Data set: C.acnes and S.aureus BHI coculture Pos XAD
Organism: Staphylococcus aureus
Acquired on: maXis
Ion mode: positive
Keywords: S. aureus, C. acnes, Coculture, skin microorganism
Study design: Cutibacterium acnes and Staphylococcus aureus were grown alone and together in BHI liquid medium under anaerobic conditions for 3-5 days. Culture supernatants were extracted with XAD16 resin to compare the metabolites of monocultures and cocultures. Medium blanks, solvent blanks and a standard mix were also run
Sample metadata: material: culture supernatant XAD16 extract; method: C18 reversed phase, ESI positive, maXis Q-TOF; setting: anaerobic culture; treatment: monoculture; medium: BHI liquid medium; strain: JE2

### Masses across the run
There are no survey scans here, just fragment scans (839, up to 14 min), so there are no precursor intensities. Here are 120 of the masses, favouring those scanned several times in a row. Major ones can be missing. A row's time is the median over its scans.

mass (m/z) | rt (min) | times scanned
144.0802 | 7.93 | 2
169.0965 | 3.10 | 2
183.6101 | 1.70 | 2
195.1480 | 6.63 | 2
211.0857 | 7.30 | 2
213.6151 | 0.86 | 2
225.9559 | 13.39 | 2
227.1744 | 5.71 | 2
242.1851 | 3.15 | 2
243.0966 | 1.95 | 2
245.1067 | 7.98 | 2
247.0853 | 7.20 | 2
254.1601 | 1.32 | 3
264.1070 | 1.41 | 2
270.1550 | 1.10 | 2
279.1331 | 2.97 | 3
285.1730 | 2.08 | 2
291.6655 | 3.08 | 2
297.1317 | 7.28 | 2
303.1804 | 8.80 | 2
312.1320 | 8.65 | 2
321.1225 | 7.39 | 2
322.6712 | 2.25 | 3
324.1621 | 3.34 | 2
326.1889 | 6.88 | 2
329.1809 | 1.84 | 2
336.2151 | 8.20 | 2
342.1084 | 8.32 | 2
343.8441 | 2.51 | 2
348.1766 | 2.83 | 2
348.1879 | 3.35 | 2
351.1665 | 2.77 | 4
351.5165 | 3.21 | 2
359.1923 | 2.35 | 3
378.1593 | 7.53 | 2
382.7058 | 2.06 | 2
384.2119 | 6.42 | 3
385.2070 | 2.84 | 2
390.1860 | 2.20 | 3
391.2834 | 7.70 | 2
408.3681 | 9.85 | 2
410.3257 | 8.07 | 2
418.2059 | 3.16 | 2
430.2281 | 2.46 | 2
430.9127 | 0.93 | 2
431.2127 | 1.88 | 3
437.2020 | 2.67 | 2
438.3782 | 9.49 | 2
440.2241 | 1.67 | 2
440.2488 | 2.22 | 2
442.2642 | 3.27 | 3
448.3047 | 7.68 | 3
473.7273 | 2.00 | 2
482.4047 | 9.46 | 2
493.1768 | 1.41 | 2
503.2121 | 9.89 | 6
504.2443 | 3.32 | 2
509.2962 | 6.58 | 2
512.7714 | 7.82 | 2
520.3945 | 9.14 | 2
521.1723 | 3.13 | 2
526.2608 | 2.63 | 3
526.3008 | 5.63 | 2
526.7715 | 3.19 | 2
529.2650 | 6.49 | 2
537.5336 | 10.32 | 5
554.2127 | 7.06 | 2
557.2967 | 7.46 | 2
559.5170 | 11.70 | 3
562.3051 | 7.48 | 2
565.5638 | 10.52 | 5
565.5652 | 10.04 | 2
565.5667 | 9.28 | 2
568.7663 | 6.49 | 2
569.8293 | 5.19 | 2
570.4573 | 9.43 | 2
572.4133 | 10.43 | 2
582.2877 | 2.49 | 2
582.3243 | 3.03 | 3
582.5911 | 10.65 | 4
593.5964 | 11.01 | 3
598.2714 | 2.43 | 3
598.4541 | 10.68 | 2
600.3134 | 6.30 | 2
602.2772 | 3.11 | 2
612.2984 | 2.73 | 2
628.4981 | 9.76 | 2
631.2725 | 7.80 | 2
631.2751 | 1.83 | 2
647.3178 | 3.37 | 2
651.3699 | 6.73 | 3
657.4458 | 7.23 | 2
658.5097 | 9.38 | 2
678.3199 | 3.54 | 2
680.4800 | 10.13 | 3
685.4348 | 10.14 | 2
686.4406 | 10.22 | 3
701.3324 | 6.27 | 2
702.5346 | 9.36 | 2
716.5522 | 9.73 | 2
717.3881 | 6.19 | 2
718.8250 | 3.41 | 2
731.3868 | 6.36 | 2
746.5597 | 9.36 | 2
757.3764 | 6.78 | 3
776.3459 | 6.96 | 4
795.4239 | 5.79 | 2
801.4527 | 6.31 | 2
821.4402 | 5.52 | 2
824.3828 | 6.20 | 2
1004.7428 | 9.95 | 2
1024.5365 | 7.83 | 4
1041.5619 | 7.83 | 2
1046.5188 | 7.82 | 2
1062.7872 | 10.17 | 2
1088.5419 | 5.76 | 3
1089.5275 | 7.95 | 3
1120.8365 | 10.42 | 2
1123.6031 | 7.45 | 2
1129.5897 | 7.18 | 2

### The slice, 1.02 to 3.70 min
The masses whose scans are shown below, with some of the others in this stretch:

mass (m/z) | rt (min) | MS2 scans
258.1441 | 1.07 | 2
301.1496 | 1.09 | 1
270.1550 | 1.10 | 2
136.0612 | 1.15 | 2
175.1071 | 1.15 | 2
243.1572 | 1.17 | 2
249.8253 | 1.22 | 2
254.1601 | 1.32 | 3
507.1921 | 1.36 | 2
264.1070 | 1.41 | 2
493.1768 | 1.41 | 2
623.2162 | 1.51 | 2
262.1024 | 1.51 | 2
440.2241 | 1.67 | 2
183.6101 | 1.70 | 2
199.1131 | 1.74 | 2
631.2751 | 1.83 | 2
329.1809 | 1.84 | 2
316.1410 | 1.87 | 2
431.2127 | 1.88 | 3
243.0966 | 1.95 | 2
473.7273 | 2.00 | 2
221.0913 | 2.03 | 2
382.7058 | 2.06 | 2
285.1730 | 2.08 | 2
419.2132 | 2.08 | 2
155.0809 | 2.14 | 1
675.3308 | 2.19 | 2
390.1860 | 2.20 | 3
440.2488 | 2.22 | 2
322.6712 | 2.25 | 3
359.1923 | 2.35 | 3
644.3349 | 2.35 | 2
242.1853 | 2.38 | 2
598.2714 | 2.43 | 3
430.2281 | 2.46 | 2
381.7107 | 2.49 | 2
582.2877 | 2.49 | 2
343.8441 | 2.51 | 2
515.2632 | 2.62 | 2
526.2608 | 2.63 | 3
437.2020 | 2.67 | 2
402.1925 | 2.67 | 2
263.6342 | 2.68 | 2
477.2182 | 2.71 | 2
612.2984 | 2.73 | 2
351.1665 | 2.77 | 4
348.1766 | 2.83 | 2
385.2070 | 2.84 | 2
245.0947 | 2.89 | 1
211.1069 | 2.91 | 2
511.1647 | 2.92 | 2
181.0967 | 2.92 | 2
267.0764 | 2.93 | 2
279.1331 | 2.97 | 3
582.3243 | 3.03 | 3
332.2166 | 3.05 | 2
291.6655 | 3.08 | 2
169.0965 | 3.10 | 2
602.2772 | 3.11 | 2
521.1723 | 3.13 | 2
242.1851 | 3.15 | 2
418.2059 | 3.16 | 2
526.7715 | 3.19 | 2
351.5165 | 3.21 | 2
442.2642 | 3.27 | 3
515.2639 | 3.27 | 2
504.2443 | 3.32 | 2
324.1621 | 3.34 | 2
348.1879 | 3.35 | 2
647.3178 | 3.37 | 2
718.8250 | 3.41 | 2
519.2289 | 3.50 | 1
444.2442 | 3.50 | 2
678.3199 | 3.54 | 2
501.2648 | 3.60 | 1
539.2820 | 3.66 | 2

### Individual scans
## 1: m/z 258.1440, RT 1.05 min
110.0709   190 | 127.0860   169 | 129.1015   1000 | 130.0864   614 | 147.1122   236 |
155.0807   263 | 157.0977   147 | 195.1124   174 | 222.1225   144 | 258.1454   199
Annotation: C11H20N3O4+; most likely C11H19N3O4 as [M+H]+. No structure assigned.
Peaks:
110.0709 C5H8N3+
127.0860 C6H11N2O+
129.1015 C6H13N2O+
130.0864 C6H12NO2+
147.1122 C6H15N2O2+
155.0807 C7H11N2O2+
195.1124 C10H15N2O2+ loss of CH5NO2
222.1225 C11H16N3O2+ loss of 2 H2O

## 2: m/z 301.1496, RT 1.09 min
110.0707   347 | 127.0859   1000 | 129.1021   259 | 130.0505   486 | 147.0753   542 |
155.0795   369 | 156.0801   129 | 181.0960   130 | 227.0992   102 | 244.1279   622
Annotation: C12H21N4O5+; most likely C12H20N4O5 as [M+H]+. No structure assigned. Likely class: Polypeptides.
Candidates for C12H20N4O5 [M+H]+, with the chance of each:
Gly-Pro-Gln, NCC(=O)N1CCCC1C(=O)NC(CCC(N)=O)C(=O)O (0.49)
something else (0.51)
Peaks:
110.0707 C5H8N3+
127.0859 C6H11N2O+
129.1021 C6H13N2O+
147.0753 C5H11N2O3+
181.0960 C9H13N2O2+
244.1279 C10H18N3O4+ loss of C2H3NO

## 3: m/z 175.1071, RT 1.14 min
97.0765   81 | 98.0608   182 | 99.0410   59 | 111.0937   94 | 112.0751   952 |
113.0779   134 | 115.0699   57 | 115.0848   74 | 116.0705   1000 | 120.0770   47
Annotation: Tentative composition C7H15N2O3+. This spectrum alone may not be enough to confirm it.
Peaks:
97.0765 C5H9N2+ loss of C2H6O3
112.0751 C6H10NO+ loss of CH5NO2
116.0705 C5H10NO2+ loss of C2H5NO

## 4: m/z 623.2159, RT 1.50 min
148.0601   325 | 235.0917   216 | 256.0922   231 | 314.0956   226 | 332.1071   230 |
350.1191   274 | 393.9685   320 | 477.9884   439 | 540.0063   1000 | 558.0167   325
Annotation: Tentative composition C22H35N6O15+.
Peaks:
148.0601 C5H10NO4+
235.0917 C8H15N2O6+
256.0922 C10H14N3O5+
332.1071 C12H18N3O8+
350.1191 C12H20N3O9+

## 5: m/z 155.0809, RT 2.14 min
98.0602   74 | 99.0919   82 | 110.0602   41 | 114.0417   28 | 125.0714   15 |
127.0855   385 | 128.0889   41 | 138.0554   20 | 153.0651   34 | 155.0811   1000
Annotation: Ion formula C7H11N2O2+; adduct and structure open. Likely class: Carboxylic acids and derivatives.
Peaks:
98.0602 C5H8NO+ loss of C2H3NO
99.0919 C5H11N2+ loss of C2O2
110.0602 C6H8NO+ loss of CH3NO
127.0855 C6H11N2O+ loss of CO
138.0554 C7H8NO2+ loss of NH3
155.0811 C7H11N2O2+ (precursor)

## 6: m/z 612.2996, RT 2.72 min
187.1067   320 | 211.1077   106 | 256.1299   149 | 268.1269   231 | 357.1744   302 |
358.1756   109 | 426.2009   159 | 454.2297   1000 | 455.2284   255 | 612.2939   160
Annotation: Tentative composition C26H42N7O10+.
Peaks:
187.1067 C8H15N2O3+
211.1077 C10H15N2O3+
256.1299 C12H14N7+
268.1269 C10H16N6O3+•
426.2009 C23H28N3O5+
455.2284 C24H31N4O5+
612.2939 C26H42N7O10+ (precursor)

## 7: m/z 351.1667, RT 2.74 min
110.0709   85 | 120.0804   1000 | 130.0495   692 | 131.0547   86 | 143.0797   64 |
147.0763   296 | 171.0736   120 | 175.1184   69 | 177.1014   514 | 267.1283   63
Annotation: Tentatively Gly-Phe-Gln, NCC(=O)NC(Cc1ccccc1)C(=O)NC(CCC(N)=O)C(=O)O or a related isomer (C16H22N4O5, [M+H]+).
Peaks:
110.0709 C5H8N3+
120.0804 C8H10N+
130.0495 C5H8NO3+
147.0763 C5H11N2O3+
175.1184 C6H15N4O2+
177.1014 C10H13N2O+

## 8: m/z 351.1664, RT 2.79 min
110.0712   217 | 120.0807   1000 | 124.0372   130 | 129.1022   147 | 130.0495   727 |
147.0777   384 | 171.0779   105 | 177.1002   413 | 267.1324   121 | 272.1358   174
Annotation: Tentatively Gly-Phe-Gln, NCC(=O)NC(Cc1ccccc1)C(=O)NC(CCC(N)=O)C(=O)O or a related isomer (C16H22N4O5, [M+H]+).
Candidates for C16H22N4O5 [M+H]+, with the chance of each:
Gly-Phe-Gln, NCC(=O)NC(Cc1ccccc1)C(=O)NC(CCC(N)=O)C(=O)O (0.35)
something else (0.65)
Peaks:
110.0712 C5H8N3+
120.0807 C8H10N+
129.1022 C6H13N2O+
130.0495 C5H8NO3+
147.0777 C8H9N3+•
171.0779 C10H9N3+•
267.1324 C13H19N2O4+ loss of C3H4N2O
272.1358 C12H20N2O5+•

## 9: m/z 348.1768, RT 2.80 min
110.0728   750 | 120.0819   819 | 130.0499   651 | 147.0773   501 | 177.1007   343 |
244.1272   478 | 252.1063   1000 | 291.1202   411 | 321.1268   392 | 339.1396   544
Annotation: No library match. No confident formula. By mass alone: 130.0499 C5H8NO3+.

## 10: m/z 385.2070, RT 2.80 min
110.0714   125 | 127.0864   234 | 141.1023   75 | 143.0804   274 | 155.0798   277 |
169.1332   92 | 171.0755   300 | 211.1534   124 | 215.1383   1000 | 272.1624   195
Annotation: Tentative composition C17H29N4O6+.
Peaks:
110.0714 C5H8N3+
127.0864 C6H11N2O+
141.1023 C7H13N2O+
143.0804 C6H11N2O2+
169.1332 C9H17N2O+
171.0755 C7H11N2O3+
215.1383 C10H19N2O3+
272.1624 C15H20N4O+•

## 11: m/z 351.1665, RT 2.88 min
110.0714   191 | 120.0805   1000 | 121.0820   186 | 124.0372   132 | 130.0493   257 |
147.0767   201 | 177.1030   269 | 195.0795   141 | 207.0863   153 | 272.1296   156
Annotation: Tentatively Gly-Phe-Gln, NCC(=O)NC(Cc1ccccc1)C(=O)NC(CCC(N)=O)C(=O)O or a related isomer (C16H22N4O5, [M+H]+). This scan alone may not settle the call.
Peaks:
110.0714 C5H8N3+
120.0805 C8H10N+
130.0493 C5H8NO3+
147.0767 C5H11N2O3+
195.0795 C14H11O+
207.0863 C9H11N4O2+

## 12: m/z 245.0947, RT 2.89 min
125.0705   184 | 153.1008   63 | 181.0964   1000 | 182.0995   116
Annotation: Tentatively Cyclo(L-Pro-OMet), C[S+]([O-])CCC1NC(=O)C2CCCN2C1=O or a related isomer (C10H16N2O3S, [M+H]+). Likely class: Carboxylic acids and derivatives.
Peaks:
125.0705 C6H9N2O+
153.1008 C8H13N2O+ loss of C2H4O2S
181.0964 C9H13N2O2+ loss of CH4OS

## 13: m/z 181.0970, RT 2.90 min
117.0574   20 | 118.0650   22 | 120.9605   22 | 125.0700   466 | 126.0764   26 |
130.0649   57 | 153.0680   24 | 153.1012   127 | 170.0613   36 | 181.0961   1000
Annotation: Tentative composition C9H13N2O2+.
Peaks:
118.0650 C8H8N+ loss of CH5NO2
125.0700 C6H9N2O+ loss of C3H4O
153.1012 C8H13N2O+ loss of CO
181.0961 C9H13N2O2+ (precursor)

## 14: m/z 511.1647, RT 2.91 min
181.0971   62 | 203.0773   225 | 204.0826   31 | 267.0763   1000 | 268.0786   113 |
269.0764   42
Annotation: Elutes with scan 12, and the two masses fit one molecule, C10H16N2O3S, as [M+H]+ there and [2M+Na]+ here. That would make the ion C20H32N4NaO6S2+.
Peaks:
181.0971 C9H13N2O2+
203.0773 C6H11N4O4+

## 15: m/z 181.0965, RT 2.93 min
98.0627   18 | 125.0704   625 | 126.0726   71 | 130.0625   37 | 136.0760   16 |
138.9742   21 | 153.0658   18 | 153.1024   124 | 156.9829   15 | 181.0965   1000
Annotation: Ion formula C9H13N2O2+; adduct and structure open.
Peaks:
125.0704 C6H9N2O+ loss of C3H4O
153.1024 C8H13N2O+ loss of CO
181.0965 C9H13N2O2+ (precursor)

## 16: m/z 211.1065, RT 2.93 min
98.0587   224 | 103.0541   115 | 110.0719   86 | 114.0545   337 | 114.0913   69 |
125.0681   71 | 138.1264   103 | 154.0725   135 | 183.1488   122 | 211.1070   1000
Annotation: Tentative composition C10H15N2O3+. This scan alone may not settle the call.

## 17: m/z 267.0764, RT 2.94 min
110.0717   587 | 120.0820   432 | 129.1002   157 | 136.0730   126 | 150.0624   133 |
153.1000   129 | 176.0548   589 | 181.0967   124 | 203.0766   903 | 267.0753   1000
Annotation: Appears at about the same time as scan 12, and together they fit one molecule, C10H16N2O3S, as [M+H]+ there and [M+Na]+ here. So this ion is probably C10H16N2NaO3S+.

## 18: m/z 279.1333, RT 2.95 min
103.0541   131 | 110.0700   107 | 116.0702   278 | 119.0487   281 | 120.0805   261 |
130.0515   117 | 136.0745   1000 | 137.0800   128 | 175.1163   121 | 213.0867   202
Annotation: Tentatively tyrosyl-proline, NC(Cc1ccc(O)cc1)C(=O)N1CCCC1C(=O)O or a related isomer (C14H18N2O4, [M+H]+). Likely class: Carboxylic acids and derivatives.
Peaks:
103.0541 C8H7+
116.0702 C5H10NO2+
119.0487 C8H7O+
120.0805 C8H10N+
130.0515 C8H6N2+•
136.0745 C8H10NO+
213.0867 C9H13N2O4+ loss of C5H6

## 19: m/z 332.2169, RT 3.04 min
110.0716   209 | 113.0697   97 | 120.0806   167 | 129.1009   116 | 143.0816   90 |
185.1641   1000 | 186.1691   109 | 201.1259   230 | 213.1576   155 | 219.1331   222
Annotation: Tentative composition C15H30N3O5+.
Candidates for C15H29N3O5 [M+H]+, with the chance of each:
Leu-Val-Thr, CC(C)CC(N)C(=O)NC(C(=O)NC(C(=O)O)C(C)O)C(C)C (0.10)
Thr-Val-Leu, CC(C)CC(NC(=O)C(NC(=O)C(N)C(C)O)C(C)C)C(=O)O (0.09)
Ile-Val-Thr, CCC(C)C(N)C(=O)NC(C(=O)NC(C(=O)O)C(C)O)C(C)C (0.05)
Thr-Val-Ile, CCC(C)C(NC(=O)C(NC(=O)C(N)C(C)O)C(C)C)C(=O)O (0.03)
something else (0.73)
Peaks:
110.0716 C5H8N3+
113.0697 C5H9N2O+
120.0806 C8H10N+
129.1009 C6H13N2O+
143.0816 C6H11N2O2+
185.1641 C10H21N2O+
201.1259 C14H17O+
219.1331 C9H19N2O4+

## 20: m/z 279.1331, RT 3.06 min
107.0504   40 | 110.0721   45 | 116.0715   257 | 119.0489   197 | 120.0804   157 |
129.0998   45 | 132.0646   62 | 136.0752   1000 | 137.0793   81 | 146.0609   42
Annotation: Likely tyrosyl-proline, NC(Cc1ccc(O)cc1)C(=O)N1CCCC1C(=O)O or a close isomer (C14H18N2O4, [M+H]+). Likely class: Carboxylic acids and derivatives. This scan alone may not settle the call.
Candidates for C14H18N2O4 [M+H]+, with the chance of each:
tyrosyl-proline, NC(Cc1ccc(O)cc1)C(=O)N1CCCC1C(=O)O (0.45)
something else (0.55)
Peaks:
119.0489 C8H7O+
120.0804 C8H10N+
132.0646 C5H10NO3+
136.0752 C8H10NO+

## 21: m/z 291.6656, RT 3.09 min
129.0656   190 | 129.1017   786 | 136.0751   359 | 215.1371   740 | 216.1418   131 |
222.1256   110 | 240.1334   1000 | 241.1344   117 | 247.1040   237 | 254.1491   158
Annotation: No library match. No confident formula.

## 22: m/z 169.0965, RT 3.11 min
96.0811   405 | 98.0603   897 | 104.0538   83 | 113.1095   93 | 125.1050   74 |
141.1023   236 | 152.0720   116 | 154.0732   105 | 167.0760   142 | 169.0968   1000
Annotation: C8H13N2O2+; most likely C8H12N2O2 as [M+H]+. No structure assigned. This scan alone may not settle the call.
Candidates for C8H12N2O2 [M+H]+, with the chance of each:
Cyclo(-Ala-Pro), CC1N=C(O)C2CCCN2C1=O (0.47)
3-methyl-6-propan-2-ylidenepiperazine-2,5-dione, CC(C)=C1NC(=O)C(C)NC1=O (0.08)
CC1C(=O)NC(=O)C2CCCN12 (0.03)
something else (0.42)
Peaks:
96.0811 C6H10N+ loss of C2H3NO2
98.0603 C5H8NO+ loss of C3H5NO
141.1023 C7H13N2O+ loss of CO
154.0732 C7H10N2O2+•
169.0968 C8H13N2O2+ (precursor)

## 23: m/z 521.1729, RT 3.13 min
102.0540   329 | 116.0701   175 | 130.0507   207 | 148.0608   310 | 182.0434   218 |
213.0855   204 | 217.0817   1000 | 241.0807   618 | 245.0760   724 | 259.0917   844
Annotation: C19H29N4O13+; most likely C19H28N4O13 as [M+H]+. No structure assigned.
Candidates for C19H28N4O13 [M+H]+, with the chance of each:
NC(CC(=O)O)C(=O)NC(CCC(=O)O)C(=O)NC(CCC(=O)O)C(=O)NC(CCC(=O)O)C(=O)O (in silico) (0.09)
NC(CC(=O)O)C(=O)NC(CCC(=O)O)C(=O)NC(CCC(=O)NC(CCC(=O)O)C(=O)O)C(=O)O (in silico) (0.03)
something else (0.88)
Peaks:
102.0540 C4H8NO2+
116.0701 C5H10NO2+
148.0608 C5H10NO4+
182.0434 C8H8NO4+
213.0855 C9H13N2O4+
217.0817 C8H13N2O5+
241.0807 C10H13N2O5+
245.0760 C9H13N2O6+
259.0917 C10H15N2O6+

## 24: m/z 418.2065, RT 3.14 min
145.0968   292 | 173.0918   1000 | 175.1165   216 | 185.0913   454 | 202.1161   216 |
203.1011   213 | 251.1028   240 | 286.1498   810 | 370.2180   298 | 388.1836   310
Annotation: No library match. No confident formula. By mass alone: 173.0918 C7H13N2O3+, 145.0968 C6H13N2O2+.

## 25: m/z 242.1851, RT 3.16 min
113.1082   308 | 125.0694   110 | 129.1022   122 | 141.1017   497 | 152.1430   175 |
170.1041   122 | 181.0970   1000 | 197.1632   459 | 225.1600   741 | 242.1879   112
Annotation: C12H24N3O2+; most likely C12H23N3O2 as [M+H]+. No structure assigned.
Candidates for C12H23N3O2 [M+H]+, with the chance of each:
3-(4-aminobutyl)-6-(2-methylpropyl)piperazine-2,5-dione, CC(C)CC1NC(=O)C(CCCCN)NC1=O (0.25)
3-(4-aminobutyl)-6-[(2S)-butan-2-yl]piperazine-2,5-dione, CCC(C)C1NC(=O)C(CCCCN)NC1=O (in silico) (0.06)
something else (0.69)
Peaks:
129.1022 C6H13N2O+
141.1017 C7H13N2O+
152.1430 C10H18N+ loss of C2H6N2O2
197.1632 C11H21N2O+ loss of CH3NO
225.1600 C12H21N2O2+ loss of NH3
242.1879 C12H24N3O2+ (precursor)

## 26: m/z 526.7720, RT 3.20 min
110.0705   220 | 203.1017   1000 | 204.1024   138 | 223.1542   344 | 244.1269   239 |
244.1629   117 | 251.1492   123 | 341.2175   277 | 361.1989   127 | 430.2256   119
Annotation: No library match. No confident formula. By mass alone: 110.0705 C5H8N3+. Often a marker: 110.0705 (histidine immonium); isomers are possible.

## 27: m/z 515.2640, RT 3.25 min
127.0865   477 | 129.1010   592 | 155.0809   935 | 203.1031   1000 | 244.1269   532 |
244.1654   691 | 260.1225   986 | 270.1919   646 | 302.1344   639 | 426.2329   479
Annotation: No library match. No confident formula. By mass alone: 155.0809 C7H11N2O2+, 127.0865 C6H11N2O+.

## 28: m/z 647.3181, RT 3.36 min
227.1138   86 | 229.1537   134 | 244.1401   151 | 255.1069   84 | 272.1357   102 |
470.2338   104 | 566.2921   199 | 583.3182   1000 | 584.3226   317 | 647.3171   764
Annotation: Tentative composition C26H47N8O9S+.
Peaks:
227.1138 C9H15N4O3+
229.1537 C11H21N2O3+
244.1401 C9H18N5O3+
566.2921 C25H40N7O8+
583.3182 C25H43N8O8+ loss of CH4OS
647.3171 C26H47N8O9S+ (precursor)

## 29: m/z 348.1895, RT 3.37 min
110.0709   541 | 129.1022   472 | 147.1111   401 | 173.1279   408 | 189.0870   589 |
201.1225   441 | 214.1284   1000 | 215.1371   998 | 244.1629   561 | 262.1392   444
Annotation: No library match. No confident formula. By mass alone: 173.1279 C8H17N2O2+, 129.1022 C6H13N2O+, 110.0709 C5H8N3+. Often a marker: 110.0709 (histidine immonium); isomers are possible.

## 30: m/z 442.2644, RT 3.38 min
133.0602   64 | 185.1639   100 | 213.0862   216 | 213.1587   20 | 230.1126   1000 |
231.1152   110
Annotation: C20H36N5O6+; most likely C20H35N5O6 as [M+H]+. No structure assigned.
Candidates for C20H35N5O6 [M+H]+, with the chance of each:
CCC(C)C(N)C(=O)NC(C(=O)N1CCCC1C(=O)NC(CC(N)=O)C(=O)O)C(C)C (in silico) (0.10)
CC(C)CC(N)C(=O)NC(C(=O)N1CCCC1C(=O)NC(CC(N)=O)C(=O)O)C(C)C (in silico) (0.07)
something else (0.83)
Peaks:
133.0602 C4H9N2O3+
185.1639 C10H21N2O+
213.0862 C9H13N2O4+
230.1126 C9H16N3O4+

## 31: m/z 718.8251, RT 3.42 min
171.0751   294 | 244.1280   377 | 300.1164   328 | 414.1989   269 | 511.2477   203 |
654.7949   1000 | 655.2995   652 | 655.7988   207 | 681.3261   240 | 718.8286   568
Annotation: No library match. No confident formula. By mass alone: 171.0751 C7H11N2O3+.

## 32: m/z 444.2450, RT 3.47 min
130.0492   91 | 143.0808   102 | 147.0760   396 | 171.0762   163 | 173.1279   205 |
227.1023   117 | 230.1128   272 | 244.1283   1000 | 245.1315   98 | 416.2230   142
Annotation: C19H34N5O7+; most likely C19H33N5O7 as [M+H]+. No structure assigned.
Peaks:
130.0492 C5H8NO3+
143.0808 C6H11N2O2+
147.0760 C5H11N2O3+
171.0762 C7H11N2O3+
173.1279 C8H17N2O2+
227.1023 C10H15N2O4+
230.1128 C9H16N3O4+
244.1283 C10H18N3O4+

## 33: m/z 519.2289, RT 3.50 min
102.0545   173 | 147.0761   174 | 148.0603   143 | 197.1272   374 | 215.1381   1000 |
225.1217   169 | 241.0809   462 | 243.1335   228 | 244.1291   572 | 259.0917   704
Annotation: C21H35N4O11+; most likely C21H34N4O11 as [M+H]+. No structure assigned. Likely class: Polypeptides.
Candidates for C21H34N4O11 [M+H]+, with the chance of each:
CC(C)CC(NC(=O)C(N)CCC(=O)O)C(=O)NC(CCC(=O)O)C(=O)NC(CCC(=O)O)C(=O)O (in silico) (0.10)
CCC(C)C(NC(=O)C(N)CCC(=O)O)C(=O)NC(CCC(=O)O)C(=O)NC(CCC(=O)O)C(=O)O (in silico) (0.03)
something else (0.87)
Peaks:
102.0545 C4H8NO2+
147.0761 C5H11N2O3+
148.0603 C5H10NO4+
197.1272 C10H17N2O2+
215.1381 C10H19N2O3+
225.1217 C11H17N2O3+
241.0809 C10H13N2O5+
243.1335 C11H19N2O4+
244.1291 C10H18N3O4+
259.0917 C10H15N2O6+

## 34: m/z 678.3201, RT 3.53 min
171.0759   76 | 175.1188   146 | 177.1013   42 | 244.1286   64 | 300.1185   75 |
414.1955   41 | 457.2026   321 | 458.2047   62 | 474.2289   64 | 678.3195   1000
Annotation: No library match. No confident formula. By mass alone: 171.0759 C7H11N2O3+.

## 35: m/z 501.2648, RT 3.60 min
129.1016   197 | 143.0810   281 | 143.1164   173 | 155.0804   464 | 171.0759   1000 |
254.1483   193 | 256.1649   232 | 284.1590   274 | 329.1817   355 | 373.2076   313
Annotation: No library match. No confident formula. By mass alone: 171.0759 C7H11N2O3+, 143.0810 C6H11N2O2+.

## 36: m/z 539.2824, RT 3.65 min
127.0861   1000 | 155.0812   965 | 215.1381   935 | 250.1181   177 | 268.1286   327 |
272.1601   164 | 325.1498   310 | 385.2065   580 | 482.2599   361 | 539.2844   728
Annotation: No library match. Tentative formulas, best first: C27H40N4NaO6+ 0.09. By mass alone: 155.0812 C7H11N2O2+, 127.0861 C6H11N2O+.

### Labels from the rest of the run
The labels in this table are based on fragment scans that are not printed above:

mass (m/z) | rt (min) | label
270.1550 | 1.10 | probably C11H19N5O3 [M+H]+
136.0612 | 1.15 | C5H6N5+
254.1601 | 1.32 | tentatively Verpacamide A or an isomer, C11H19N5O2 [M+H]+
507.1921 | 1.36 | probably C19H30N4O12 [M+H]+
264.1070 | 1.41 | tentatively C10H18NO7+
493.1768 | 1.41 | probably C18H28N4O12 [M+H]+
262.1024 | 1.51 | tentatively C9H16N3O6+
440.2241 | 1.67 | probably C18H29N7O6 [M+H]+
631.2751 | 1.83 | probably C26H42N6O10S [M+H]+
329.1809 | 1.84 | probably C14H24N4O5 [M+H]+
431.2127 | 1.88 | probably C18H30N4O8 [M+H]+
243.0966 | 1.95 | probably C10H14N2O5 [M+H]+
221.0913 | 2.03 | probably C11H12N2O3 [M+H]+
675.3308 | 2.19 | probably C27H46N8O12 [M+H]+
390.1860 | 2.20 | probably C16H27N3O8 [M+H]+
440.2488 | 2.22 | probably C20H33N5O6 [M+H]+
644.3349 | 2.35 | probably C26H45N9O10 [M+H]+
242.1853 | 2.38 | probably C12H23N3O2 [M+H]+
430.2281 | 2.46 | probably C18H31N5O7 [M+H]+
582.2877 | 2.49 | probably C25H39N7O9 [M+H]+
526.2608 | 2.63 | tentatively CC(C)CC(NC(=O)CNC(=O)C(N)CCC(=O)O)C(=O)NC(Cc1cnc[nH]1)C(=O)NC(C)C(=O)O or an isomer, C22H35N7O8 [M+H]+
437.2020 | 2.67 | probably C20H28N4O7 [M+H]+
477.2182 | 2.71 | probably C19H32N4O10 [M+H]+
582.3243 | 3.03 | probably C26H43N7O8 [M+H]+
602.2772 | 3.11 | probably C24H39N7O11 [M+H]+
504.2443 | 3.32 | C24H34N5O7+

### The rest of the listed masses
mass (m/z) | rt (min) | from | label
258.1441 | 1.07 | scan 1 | probably C11H19N3O4 [M+H]+
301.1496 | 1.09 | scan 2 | probably C12H20N4O5 [M+H]+
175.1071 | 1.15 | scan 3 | tentatively C7H15N2O3+
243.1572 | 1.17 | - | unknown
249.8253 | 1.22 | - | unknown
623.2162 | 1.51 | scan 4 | tentatively C22H35N6O15+
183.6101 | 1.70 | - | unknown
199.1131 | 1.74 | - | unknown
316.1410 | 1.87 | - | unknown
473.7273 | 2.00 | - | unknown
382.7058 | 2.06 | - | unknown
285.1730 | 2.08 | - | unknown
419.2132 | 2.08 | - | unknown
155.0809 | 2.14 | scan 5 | C7H11N2O2+
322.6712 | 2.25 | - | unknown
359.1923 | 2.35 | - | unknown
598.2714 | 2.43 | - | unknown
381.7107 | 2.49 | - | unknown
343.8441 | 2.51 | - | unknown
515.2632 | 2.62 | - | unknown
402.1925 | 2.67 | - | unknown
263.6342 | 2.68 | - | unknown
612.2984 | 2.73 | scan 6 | tentatively C26H42N7O10+
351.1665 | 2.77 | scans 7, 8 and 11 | tentatively Gly-Phe-Gln or an isomer, C16H22N4O5 [M+H]+
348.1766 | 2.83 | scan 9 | unknown
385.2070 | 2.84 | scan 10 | tentatively C17H29N4O6+
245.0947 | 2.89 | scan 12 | tentatively Cyclo(L-Pro-OMet) or an isomer, C10H16N2O3S [M+H]+
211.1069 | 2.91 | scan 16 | tentatively C10H15N2O3+
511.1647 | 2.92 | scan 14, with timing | probably [2M+Na]+ of the molecule that gives 245.0947 (tentatively Cyclo(L-Pro-OMet) or an isomer)
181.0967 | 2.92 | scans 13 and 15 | tentatively C9H13N2O2+
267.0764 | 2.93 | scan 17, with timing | probably [M+Na]+ of the molecule that gives 245.0947 (tentatively Cyclo(L-Pro-OMet) or an isomer)
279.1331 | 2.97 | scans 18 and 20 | likely tyrosyl-proline or an isomer, C14H18N2O4 [M+H]+
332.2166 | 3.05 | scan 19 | tentatively C15H30N3O5+
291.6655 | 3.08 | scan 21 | unknown
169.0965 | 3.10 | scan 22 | probably C8H12N2O2 [M+H]+
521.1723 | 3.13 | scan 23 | probably C19H28N4O13 [M+H]+
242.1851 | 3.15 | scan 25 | probably C12H23N3O2 [M+H]+
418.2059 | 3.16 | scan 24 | unknown
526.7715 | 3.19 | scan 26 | unknown
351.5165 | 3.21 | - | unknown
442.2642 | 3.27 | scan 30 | probably C20H35N5O6 [M+H]+
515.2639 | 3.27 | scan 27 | unknown
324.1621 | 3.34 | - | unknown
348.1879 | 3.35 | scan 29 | unknown
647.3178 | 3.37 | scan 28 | tentatively C26H47N8O9S+
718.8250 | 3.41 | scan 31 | unknown
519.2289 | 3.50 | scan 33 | probably C21H34N4O11 [M+H]+
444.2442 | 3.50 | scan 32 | probably C19H33N5O7 [M+H]+
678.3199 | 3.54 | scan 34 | unknown
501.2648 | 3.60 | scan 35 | unknown
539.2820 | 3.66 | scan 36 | unknown

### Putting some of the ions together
- At 2.89 min, 3 masses probably come from one molecule, tentatively Cyclo(L-Pro-OMet) or an isomer (C10H16N2O3S): 245.0947 [M+H]+, 267.0764 [M+Na]+ and 511.1647 [2M+Na]+.